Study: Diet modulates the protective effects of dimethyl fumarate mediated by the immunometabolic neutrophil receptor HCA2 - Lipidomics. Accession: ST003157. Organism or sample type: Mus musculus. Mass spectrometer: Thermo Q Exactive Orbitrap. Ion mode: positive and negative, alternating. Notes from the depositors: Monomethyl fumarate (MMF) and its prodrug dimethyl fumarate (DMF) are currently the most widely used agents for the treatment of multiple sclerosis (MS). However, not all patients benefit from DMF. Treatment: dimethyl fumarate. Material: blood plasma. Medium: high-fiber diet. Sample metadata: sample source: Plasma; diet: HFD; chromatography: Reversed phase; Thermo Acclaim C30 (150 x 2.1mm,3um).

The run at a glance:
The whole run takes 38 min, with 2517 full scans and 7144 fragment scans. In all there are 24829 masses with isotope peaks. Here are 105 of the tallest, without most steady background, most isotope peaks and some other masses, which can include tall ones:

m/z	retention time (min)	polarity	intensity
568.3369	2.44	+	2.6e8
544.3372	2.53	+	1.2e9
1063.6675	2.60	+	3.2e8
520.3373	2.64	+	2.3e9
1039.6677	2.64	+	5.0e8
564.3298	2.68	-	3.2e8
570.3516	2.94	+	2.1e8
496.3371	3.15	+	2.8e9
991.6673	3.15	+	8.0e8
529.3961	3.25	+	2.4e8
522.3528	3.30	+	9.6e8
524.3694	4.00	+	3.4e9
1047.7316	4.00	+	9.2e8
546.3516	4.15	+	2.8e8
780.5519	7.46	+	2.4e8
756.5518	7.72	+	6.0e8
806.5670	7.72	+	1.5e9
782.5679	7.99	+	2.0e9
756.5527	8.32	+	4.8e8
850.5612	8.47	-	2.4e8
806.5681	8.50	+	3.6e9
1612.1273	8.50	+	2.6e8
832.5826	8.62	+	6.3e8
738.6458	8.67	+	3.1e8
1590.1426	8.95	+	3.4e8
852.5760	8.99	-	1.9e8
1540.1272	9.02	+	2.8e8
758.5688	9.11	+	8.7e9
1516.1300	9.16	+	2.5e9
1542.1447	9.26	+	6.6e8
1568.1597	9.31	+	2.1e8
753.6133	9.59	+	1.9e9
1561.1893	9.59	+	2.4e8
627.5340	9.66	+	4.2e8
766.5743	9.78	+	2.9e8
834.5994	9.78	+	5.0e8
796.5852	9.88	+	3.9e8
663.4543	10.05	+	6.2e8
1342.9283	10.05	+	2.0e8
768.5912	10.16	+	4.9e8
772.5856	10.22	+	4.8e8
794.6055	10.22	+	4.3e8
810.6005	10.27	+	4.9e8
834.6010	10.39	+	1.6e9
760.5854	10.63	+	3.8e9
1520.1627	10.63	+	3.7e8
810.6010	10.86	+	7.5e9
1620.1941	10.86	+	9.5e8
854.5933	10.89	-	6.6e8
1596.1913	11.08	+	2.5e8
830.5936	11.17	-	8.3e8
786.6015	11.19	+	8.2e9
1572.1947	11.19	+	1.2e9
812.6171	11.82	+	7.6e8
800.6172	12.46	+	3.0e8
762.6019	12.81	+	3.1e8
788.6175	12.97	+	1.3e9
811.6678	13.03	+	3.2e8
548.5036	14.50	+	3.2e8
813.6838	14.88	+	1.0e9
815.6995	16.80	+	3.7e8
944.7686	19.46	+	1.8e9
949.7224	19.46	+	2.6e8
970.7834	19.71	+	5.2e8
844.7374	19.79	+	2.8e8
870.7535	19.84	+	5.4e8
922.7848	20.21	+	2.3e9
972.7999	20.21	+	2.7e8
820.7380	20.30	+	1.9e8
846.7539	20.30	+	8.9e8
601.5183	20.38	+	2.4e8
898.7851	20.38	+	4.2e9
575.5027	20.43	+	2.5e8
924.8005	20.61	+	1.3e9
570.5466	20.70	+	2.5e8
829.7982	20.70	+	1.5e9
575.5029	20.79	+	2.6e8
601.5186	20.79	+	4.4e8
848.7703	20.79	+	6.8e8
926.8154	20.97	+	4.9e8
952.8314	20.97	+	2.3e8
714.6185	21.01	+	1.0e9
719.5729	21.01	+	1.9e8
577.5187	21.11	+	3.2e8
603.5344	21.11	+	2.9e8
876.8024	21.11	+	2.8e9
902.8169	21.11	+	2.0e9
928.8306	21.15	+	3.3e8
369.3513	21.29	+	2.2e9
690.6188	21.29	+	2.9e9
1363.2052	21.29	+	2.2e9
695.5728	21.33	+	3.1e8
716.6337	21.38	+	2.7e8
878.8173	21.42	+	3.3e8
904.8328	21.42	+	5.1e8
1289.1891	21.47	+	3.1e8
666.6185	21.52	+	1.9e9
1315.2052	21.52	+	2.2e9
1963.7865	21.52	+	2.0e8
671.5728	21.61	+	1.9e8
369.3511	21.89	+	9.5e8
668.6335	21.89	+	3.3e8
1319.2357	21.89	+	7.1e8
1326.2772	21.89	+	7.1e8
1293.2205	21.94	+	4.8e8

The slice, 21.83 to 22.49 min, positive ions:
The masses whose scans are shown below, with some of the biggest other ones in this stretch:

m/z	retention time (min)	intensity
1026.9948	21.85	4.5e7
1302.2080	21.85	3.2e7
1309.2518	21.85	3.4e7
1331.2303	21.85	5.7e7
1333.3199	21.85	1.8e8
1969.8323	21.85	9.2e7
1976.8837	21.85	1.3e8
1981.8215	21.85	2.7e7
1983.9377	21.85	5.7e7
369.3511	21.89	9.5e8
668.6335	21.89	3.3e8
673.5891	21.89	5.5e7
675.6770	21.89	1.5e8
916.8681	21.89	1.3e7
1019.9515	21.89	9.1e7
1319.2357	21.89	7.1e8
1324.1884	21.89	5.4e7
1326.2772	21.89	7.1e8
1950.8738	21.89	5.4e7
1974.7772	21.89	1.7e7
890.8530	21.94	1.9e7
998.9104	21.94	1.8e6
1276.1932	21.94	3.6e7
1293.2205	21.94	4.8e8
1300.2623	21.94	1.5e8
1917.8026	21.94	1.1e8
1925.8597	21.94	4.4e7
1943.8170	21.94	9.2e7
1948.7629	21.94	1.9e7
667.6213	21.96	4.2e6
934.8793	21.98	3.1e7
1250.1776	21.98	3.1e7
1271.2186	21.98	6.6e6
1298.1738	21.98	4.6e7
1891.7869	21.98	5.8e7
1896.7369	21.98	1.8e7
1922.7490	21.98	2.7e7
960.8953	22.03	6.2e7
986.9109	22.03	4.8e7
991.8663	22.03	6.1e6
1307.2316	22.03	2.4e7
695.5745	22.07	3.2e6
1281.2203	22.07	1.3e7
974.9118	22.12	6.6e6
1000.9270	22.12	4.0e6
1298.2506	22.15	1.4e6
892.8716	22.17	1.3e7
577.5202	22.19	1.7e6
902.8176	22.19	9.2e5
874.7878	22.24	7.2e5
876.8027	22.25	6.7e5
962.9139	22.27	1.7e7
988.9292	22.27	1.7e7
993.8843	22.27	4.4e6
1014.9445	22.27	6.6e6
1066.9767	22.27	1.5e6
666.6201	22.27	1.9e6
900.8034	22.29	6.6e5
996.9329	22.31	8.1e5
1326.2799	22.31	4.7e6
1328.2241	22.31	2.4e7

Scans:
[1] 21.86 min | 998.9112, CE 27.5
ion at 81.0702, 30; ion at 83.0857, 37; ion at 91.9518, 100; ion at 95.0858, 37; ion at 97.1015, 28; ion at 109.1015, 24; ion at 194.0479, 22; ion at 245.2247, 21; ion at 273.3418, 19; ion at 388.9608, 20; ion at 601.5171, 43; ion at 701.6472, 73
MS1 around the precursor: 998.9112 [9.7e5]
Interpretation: Ion formula C64H120NO6+; adduct and structure open. Class: Glycerolipids.
Peak formulas, by exact mass: 81.0702: C6H9+; 83.0857: C6H11+; 95.0858: C7H11+; 97.1015: C7H13+; 109.1015: C8H13+; 601.5171: C39H69O4+; 701.6472: C46H85O4+

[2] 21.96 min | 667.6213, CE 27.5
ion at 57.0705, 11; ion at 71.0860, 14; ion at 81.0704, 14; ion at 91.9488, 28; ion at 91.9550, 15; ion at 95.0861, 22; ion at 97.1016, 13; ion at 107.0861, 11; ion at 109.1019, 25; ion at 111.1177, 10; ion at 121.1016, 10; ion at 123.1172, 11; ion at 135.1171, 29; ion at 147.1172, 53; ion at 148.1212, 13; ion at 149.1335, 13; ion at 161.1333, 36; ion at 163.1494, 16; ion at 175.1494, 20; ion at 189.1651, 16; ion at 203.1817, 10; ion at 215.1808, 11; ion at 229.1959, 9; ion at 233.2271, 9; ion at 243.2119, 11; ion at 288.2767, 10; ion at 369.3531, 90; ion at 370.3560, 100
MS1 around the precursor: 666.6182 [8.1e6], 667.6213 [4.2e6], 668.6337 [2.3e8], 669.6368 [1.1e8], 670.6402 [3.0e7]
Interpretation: Ion formula C45H80NO2+; adduct and structure open. Class: Steroids and steroid derivatives. What was isolated is the M+1 isotope of that ion.

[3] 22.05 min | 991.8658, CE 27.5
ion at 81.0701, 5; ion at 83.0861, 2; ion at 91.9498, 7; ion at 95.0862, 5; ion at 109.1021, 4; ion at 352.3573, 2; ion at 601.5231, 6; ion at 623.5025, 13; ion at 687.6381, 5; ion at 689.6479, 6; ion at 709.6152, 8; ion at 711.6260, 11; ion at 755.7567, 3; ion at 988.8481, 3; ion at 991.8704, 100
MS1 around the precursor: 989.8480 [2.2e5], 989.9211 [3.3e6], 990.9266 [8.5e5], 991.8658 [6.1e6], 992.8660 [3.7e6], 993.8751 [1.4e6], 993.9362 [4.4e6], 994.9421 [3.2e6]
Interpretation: C63H116NaO6+; most likely C63H116O6 as [M+Na]+. No structure assigned. Class: Glycerolipids.
Peak formulas, by exact mass: 81.0701: C6H9+; 83.0861: C6H11+; 95.0862: C7H11+; 109.1021: C8H13+; 623.5025: C39H68NaO4+; 687.6381: C47H84NaO+; 755.7567: C48H99O5+; 991.8704: precursor

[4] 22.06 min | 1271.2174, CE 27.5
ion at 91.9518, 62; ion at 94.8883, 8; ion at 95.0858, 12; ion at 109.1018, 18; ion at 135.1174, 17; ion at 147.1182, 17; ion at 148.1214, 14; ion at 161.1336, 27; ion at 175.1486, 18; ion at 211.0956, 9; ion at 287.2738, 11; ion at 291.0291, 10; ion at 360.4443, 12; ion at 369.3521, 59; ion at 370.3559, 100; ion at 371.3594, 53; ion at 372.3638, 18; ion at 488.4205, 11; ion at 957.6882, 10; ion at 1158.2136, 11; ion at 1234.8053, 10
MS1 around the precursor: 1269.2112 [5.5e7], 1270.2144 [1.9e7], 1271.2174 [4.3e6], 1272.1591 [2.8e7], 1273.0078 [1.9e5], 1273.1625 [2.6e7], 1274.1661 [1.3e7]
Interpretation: By mass alone: 161.1336 C12H17+, 147.1182 C11H15+, 135.1174 C10H15+, 109.1018 C8H13+, 95.0858 C7H11+.

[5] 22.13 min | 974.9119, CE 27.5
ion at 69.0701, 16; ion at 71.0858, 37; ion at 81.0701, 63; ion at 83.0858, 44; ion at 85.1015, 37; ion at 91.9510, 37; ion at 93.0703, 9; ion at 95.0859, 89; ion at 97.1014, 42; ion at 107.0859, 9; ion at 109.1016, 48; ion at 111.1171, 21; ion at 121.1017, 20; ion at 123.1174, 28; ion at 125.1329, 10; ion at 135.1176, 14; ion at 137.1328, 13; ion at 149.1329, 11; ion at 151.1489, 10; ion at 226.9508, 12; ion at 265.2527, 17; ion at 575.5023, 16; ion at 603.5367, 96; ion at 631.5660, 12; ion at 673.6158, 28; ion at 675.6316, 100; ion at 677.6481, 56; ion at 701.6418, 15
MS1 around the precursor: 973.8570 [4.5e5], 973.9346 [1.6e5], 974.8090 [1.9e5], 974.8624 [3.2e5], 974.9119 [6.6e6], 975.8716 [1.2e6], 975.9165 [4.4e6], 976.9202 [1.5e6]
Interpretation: [M+NH4]+ of TG 59:2, C62H116O6 (rule-based lipid annotation).
Peak formulas, by exact mass: 69.0701: C5H9+; 71.0858: C5H11+; 81.0701: C6H9+; 83.0858: C6H11+; 85.1015: C6H13+; 93.0703: C7H9+; 95.0859: C7H11+; 97.1014: C7H13+; 107.0859: C8H11+; 109.1016: C8H13+; 111.1171: C8H15+; 121.1017: C9H13+; 123.1174: C9H15+; 125.1329: C9H17+; 135.1176: C10H15+; 137.1328: C10H17+; 149.1329: C11H17+; 151.1489: C11H19+; 265.2527: C18H33O+; 575.5023: C37H67O4+; 603.5367: C39H71O4+; 631.5660: C41H75O4+; 673.6158: C44H81O4+; 675.6316: C44H83O4+; 677.6481: C44H85O4+; 701.6418: C46H85O4+

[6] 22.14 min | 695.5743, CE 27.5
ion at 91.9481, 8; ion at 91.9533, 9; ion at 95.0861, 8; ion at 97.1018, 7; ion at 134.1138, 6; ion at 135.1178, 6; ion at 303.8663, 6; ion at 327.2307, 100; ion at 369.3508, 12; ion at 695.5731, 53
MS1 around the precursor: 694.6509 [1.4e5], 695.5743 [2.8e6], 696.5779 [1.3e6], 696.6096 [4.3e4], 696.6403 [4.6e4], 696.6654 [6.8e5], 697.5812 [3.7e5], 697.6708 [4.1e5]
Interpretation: Lipid CE 20:4 (C47H76O2, [M+Na]+); chains and positions are not fixed.
Peak formulas, by exact mass: 95.0861: C7H11+; 97.1018: C7H13+; 135.1178: C10H15+; 695.5731: precursor

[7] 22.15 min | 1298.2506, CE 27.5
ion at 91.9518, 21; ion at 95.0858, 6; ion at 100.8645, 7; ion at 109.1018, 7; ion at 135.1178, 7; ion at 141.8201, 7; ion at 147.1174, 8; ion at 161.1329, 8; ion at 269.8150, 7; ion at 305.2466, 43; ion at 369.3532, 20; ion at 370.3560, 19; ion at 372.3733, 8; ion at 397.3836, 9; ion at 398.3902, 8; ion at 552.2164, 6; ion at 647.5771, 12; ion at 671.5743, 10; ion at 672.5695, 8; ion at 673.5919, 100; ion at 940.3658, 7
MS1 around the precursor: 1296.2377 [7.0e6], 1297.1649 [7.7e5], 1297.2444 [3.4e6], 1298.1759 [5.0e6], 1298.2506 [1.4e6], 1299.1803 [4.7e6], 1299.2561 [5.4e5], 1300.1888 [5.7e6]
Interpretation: By mass alone: 161.1329 C12H17+, 147.1174 C11H15+, 135.1178 C10H15+, 109.1018 C8H13+, 95.0858 C7H11+. The spectrum may be mixed.

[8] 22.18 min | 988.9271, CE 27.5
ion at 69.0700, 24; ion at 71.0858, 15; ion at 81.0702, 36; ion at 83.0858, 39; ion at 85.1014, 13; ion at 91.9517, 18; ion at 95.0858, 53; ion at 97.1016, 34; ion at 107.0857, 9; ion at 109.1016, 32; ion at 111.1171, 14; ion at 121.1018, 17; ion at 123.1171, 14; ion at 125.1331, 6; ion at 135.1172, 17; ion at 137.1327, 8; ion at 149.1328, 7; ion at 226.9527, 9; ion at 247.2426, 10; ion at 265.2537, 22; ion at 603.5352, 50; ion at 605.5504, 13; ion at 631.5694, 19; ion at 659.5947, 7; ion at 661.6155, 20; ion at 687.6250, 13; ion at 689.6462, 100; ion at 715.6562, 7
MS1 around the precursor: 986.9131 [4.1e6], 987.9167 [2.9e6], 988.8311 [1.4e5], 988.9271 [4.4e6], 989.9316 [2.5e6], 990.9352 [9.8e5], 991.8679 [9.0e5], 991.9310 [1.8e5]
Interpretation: [M+NH4]+ of TG 60:2, C63H118O6 (rule-based lipid annotation).
Peak formulas, by exact mass: 69.0700: C5H9+; 71.0858: C5H11+; 81.0702: C6H9+; 83.0858: C6H11+; 85.1014: C6H13+; 95.0858: C7H11+; 97.1016: C7H13+; 107.0857: C8H11+; 109.1016: C8H13+; 111.1171: C8H15+; 121.1018: C9H13+; 123.1171: C9H15+; 125.1331: C9H17+; 135.1172: C10H15+; 137.1327: C10H17+; 149.1328: C11H17+; 247.2426: C18H31+; 265.2537: C18H33O+; 603.5352: C39H71O4+; 605.5504: C39H73O4+; 631.5694: C41H75O4+; 659.5947: C43H79O4+; 661.6155: C43H81O4+; 687.6250: C45H83O4+; 689.6462: C45H85O4+; 715.6562: C47H87O4+

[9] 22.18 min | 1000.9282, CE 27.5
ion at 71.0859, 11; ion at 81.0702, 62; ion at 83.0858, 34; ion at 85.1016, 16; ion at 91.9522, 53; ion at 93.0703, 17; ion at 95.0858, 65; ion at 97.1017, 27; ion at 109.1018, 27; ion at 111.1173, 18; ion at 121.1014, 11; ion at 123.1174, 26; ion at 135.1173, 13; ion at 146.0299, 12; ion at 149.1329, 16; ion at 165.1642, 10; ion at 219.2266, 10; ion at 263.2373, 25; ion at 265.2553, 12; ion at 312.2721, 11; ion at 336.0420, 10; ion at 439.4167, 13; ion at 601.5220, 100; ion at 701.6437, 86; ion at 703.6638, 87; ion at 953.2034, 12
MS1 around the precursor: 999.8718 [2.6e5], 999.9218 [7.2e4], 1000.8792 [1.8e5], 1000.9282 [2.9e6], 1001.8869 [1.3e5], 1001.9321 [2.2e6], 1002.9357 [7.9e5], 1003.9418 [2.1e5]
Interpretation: triacylglycerol; TG 61:3; C64H118O6; [M+NH4]+. Only the total of carbons and double bonds is known.
Peak formulas, by exact mass: 71.0859: C5H11+; 81.0702: C6H9+; 83.0858: C6H11+; 85.1016: C6H13+; 93.0703: C7H9+; 95.0858: C7H11+; 97.1017: C7H13+; 109.1018: C8H13+; 111.1173: C8H15+; 121.1014: C9H13+; 123.1174: C9H15+; 135.1173: C10H15+; 149.1329: C11H17+; 165.1642: C12H21+; 263.2373: C18H31O+; 265.2553: C18H33O+; 312.2721: C22H34N+; 439.4167: C28H55O3+; 601.5220: C39H69O4+; 701.6437: C46H85O4+; 703.6638: C46H87O4+

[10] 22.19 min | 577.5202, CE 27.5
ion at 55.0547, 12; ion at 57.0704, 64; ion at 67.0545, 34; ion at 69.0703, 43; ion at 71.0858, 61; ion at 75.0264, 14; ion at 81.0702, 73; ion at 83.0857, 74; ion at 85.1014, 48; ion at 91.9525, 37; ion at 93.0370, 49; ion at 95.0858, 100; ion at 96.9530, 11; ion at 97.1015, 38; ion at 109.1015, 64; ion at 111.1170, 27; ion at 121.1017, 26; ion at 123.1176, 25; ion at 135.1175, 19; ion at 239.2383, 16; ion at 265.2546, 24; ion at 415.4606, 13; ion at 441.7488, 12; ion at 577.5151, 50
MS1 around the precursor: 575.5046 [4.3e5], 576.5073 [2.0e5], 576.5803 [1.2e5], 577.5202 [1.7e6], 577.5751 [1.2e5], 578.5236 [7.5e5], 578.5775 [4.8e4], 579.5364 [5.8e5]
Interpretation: Ion formula C37H69O4+; adduct and structure open.
Peak formulas, by exact mass: 55.0547: C4H7+; 57.0704: C4H9+; 67.0545: C5H7+; 69.0703: C5H9+; 71.0858: C5H11+; 81.0702: C6H9+; 83.0857: C6H11+; 85.1014: C6H13+; 95.0858: C7H11+; 97.1015: C7H13+; 109.1015: C8H13+; 111.1170: C8H15+; 121.1017: C9H13+; 123.1176: C9H15+; 135.1175: C10H15+; 239.2383: C16H31O+; 265.2546: C18H33O+; 577.5151: precursor

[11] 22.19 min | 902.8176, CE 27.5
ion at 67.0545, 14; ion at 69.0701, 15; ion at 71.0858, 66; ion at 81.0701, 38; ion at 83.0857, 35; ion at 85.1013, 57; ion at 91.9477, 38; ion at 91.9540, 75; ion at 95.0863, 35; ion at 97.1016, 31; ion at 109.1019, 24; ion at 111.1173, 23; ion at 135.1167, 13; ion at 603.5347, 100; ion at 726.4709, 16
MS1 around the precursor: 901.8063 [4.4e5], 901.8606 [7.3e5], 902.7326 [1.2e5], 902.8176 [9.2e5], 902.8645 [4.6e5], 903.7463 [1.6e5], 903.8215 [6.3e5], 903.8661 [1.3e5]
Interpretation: Level 3: TG 54:3 | C57H104O6 | [M+NH4]+. Only the total of carbons and double bonds is known.
Peak formulas, by exact mass: 67.0545: C5H7+; 69.0701: C5H9+; 71.0858: C5H11+; 81.0701: C6H9+; 83.0857: C6H11+; 85.1013: C6H13+; 95.0863: C7H11+; 97.1016: C7H13+; 109.1019: C8H13+; 111.1173: C8H15+; 135.1167: C10H15+; 603.5347: C39H71O4+

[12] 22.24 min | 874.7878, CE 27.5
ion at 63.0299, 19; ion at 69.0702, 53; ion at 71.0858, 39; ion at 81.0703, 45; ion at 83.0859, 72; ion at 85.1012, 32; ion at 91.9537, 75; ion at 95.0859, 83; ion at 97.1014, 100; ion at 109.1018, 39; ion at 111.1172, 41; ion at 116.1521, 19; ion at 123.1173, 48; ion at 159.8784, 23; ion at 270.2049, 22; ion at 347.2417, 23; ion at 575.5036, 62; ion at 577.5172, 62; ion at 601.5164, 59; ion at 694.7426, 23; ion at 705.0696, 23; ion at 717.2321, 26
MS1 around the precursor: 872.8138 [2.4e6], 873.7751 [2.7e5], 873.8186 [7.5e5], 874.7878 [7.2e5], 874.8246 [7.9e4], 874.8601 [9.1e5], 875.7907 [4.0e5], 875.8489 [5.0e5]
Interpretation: Ion formula C55H104NO6+; adduct and structure open. Class: Glycerolipids.
Peak formulas, by exact mass: 69.0702: C5H9+; 71.0858: C5H11+; 81.0703: C6H9+; 83.0859: C6H11+; 85.1012: C6H13+; 95.0859: C7H11+; 97.1014: C7H13+; 109.1018: C8H13+; 111.1172: C8H15+; 123.1173: C9H15+; 270.2049: C15H28NO3+; 347.2417: C18H35O6+; 575.5036: C37H67O4+; 577.5172: C37H69O4+; 601.5164: C39H69O4+; 694.7426: C46H96NO2+

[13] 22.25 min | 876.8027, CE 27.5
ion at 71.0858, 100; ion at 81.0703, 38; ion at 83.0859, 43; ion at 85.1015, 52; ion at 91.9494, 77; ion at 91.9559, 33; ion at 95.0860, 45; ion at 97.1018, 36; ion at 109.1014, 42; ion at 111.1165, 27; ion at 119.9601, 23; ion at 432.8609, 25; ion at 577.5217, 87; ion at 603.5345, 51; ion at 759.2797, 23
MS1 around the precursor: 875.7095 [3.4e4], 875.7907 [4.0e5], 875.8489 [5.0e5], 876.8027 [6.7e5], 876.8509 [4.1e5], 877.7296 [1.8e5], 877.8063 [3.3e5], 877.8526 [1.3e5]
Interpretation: [M+NH4]+ of TG 52:2, C55H102O6 (rule-based lipid annotation).
Peak formulas, by exact mass: 71.0858: C5H11+; 81.0703: C6H9+; 83.0859: C6H11+; 85.1015: C6H13+; 95.0860: C7H11+; 97.1018: C7H13+; 109.1014: C8H13+; 111.1165: C8H15+; 577.5217: C37H69O4+; 603.5345: C39H71O4+

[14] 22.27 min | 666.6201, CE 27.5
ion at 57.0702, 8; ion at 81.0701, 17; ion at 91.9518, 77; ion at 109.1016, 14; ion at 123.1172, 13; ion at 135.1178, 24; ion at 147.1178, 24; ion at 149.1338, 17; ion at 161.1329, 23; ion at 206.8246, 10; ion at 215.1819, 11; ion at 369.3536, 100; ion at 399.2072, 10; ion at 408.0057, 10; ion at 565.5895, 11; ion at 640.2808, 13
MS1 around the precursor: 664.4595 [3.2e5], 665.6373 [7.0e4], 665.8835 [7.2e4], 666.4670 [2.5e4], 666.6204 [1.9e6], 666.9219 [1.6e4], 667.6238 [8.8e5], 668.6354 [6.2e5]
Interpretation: CE 18:2, C45H76O2, [M+NH4]+; cholesteryl ester by its class-specific fragments. The chain is known only by its carbons and double bonds.
Peak formulas, by exact mass: 57.0702: C4H9+; 81.0701: C6H9+; 109.1016: C8H13+; 123.1172: C9H15+; 135.1178: C10H15+; 147.1178: C11H15+; 149.1338: C11H17+; 161.1329: C12H17+; 215.1819: C16H23+; 369.3536: C27H45+

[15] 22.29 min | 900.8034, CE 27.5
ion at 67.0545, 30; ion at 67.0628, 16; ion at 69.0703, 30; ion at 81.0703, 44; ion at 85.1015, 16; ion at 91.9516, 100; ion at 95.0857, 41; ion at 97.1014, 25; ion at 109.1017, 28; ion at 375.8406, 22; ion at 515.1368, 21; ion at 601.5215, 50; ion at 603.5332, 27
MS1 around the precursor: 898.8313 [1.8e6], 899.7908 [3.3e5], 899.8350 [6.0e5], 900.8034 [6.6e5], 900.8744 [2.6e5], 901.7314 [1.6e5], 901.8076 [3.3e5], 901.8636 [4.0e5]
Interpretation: triacylglycerol; TG 54:4; C57H102O6; [M+NH4]+.
Peak formulas, by exact mass: 67.0545: C5H7+; 69.0703: C5H9+; 81.0703: C6H9+; 85.1015: C6H13+; 95.0857: C7H11+; 97.1014: C7H13+; 109.1017: C8H13+; 601.5215: C39H69O4+; 603.5332: C39H71O4+

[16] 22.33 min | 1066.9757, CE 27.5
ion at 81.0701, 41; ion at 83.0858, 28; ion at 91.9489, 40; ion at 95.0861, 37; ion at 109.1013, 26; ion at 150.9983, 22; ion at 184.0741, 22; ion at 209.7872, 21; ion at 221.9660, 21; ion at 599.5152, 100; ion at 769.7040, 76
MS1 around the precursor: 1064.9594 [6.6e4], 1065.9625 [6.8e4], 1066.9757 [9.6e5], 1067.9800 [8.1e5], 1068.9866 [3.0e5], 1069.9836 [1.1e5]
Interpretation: Ion formula C69H128NO6+; adduct and structure open.
Peak formulas, by exact mass: 81.0701: C6H9+; 83.0858: C6H11+; 95.0861: C7H11+; 109.1013: C8H13+; 769.7040: C51H93O4+

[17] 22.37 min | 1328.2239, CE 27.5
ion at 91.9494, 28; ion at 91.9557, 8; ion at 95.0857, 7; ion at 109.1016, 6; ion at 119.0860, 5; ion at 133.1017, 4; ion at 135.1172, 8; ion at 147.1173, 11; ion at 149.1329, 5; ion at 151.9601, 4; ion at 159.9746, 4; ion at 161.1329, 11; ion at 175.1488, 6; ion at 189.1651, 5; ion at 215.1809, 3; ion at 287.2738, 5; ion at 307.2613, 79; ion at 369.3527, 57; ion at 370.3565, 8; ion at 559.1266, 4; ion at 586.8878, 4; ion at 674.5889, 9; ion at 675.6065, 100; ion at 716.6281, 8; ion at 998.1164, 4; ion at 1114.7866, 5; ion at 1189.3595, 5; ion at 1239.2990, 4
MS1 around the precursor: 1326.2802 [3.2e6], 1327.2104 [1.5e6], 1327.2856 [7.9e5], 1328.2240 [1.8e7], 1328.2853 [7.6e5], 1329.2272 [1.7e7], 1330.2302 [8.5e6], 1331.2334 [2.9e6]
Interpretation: Tentative composition C90H160NaO4+.
Peak formulas, by exact mass: 95.0857: C7H11+; 109.1016: C8H13+; 119.0860: C9H11+; 133.1017: C10H13+; 135.1172: C10H15+; 147.1173: C11H15+; 149.1329: C11H17+; 161.1329: C12H17+; 175.1488: C13H19+; 189.1651: C14H21+; 307.2613: C18H36NaO2+

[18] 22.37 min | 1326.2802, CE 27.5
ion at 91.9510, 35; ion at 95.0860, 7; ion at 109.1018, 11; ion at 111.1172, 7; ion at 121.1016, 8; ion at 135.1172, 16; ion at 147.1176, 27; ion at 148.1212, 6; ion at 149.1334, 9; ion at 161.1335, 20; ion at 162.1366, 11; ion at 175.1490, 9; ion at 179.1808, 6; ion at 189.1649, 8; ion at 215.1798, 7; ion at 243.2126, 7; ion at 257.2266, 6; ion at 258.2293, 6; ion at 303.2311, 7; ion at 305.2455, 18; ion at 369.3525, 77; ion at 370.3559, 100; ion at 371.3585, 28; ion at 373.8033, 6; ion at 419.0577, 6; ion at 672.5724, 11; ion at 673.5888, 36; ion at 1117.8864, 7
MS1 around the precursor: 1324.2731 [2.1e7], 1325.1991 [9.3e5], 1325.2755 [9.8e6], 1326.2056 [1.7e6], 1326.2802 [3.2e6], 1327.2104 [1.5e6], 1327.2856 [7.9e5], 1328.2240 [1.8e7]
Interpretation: By mass alone: 161.1335 C12H17+, 149.1334 C11H17+, 147.1176 C11H15+, 135.1172 C10H15+, 121.1016 C9H13+, 111.1172 C8H15+, 109.1018 C8H13+, 95.0860 C7H11+.

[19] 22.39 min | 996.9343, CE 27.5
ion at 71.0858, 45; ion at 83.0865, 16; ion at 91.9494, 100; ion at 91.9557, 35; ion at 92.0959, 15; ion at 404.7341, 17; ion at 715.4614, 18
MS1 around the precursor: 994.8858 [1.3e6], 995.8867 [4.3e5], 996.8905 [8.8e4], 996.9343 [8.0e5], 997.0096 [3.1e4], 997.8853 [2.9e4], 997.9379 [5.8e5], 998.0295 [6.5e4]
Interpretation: Tentative composition C65H122NO5+. This ion alone may not settle the call. Much of the strong signal is not assigned to this ion.

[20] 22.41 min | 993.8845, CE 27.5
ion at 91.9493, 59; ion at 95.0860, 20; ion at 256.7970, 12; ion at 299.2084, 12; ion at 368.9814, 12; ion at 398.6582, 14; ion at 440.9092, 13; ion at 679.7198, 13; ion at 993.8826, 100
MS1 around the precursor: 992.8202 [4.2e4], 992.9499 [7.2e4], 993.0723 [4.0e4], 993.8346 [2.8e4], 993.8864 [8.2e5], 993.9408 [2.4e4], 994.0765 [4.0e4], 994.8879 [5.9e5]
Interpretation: This mass peaks at the same time as that of scan 8, and the two masses fit one molecule, C63H118O6, as [M+NH4]+ there and [M+Na]+ here. That would make the ion C63H118NaO6+.

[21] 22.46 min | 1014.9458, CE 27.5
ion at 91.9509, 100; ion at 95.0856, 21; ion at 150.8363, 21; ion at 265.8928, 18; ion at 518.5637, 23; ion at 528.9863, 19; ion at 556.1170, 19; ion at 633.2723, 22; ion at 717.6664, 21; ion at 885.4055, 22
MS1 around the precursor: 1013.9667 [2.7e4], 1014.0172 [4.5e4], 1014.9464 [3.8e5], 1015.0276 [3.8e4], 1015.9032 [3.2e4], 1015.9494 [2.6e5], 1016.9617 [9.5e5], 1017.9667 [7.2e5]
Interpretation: Ion formula C65H124NO6+; adduct and structure open. This scan alone may not settle the call. Much of the strong signal is not assigned to this ion.

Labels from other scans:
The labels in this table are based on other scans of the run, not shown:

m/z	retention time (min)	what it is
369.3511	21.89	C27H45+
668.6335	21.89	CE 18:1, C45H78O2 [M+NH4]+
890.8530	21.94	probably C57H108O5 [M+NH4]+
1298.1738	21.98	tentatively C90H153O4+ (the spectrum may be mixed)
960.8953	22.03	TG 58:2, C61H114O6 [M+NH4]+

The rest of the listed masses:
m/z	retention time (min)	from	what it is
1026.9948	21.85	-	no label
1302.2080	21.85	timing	probably [2M+H]+ of the molecule that gives 668.6335 (CE 18:1)
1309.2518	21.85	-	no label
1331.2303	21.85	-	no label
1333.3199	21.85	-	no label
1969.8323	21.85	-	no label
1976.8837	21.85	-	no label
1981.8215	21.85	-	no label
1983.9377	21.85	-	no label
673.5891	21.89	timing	probably [M+Na]+ of the molecule that gives 668.6335 (CE 18:1)
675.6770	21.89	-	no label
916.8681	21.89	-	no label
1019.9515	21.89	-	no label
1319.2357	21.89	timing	probably [2M+NH4]+ of the molecule that gives 668.6335 (CE 18:1)
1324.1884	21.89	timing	probably [2M+Na]+ of the molecule that gives 668.6335 (CE 18:1)
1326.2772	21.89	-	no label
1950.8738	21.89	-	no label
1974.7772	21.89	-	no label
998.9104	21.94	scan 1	C64H120NO6+
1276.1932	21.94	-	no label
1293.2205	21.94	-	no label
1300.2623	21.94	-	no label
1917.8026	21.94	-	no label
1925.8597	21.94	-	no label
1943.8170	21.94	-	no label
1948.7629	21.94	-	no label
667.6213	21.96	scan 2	perhaps an isotope peak of C45H80NO2+
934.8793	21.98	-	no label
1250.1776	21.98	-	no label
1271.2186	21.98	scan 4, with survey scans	probably an isotope peak of 1267.2051
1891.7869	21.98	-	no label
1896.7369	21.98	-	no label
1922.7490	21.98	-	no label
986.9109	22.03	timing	probably [M+NH4]+ of the molecule that gives 991.8663 (C63H116O6)
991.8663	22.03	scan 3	probably C63H116O6 [M+Na]+
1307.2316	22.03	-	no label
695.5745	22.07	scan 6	CE 20:4, C47H76O2 [M+Na]+
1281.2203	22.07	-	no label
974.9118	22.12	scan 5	TG 59:2, C62H116O6 [M+NH4]+
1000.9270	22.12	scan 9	TG 61:3, C64H118O6 [M+NH4]+
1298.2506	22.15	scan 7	no label
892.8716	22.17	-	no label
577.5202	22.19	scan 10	C37H69O4+
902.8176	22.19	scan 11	TG 54:3, C57H104O6 [M+NH4]+
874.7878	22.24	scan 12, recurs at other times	C55H104NO6+ (perhaps background, or a peak's tail)
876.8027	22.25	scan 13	TG 52:2, C55H102O6 [M+NH4]+
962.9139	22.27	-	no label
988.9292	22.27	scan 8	TG 60:2, C63H118O6 [M+NH4]+
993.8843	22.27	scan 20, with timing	probably [M+Na]+ of the molecule that gives 988.9292 (TG 60:2)
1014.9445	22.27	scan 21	probably C65H124NO6+ (the spectrum may be mixed)
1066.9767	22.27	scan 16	C69H128NO6+
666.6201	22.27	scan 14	CE 18:2, C45H76O2 [M+NH4]+
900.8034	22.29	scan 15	TG 54:4, C57H102O6 [M+NH4]+
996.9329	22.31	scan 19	tentatively C65H122NO5+ (the spectrum may be mixed)
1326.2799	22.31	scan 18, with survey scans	probably an isotope peak of 1323.2703
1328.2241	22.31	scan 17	tentatively C90H160NaO4+

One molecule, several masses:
- At 21.89 min, 5 masses probably come from one molecule, CE 18:1 (C45H78O2): 668.6335 [M+NH4]+, 673.5891 [M+Na]+, 1302.2080 [2M+H]+, 1324.1884 [2M+Na]+ and 1319.2357 [2M+NH4]+.
- At 22.03 min, 2 masses probably come from one molecule, C63H116O6: 991.8663 [M+Na]+ and 986.9109 [M+NH4]+.
- At 22.27 min, 2 masses probably come from one molecule, TG 60:2 (C63H118O6): 988.9292 [M+NH4]+ and 993.8843 [M+Na]+.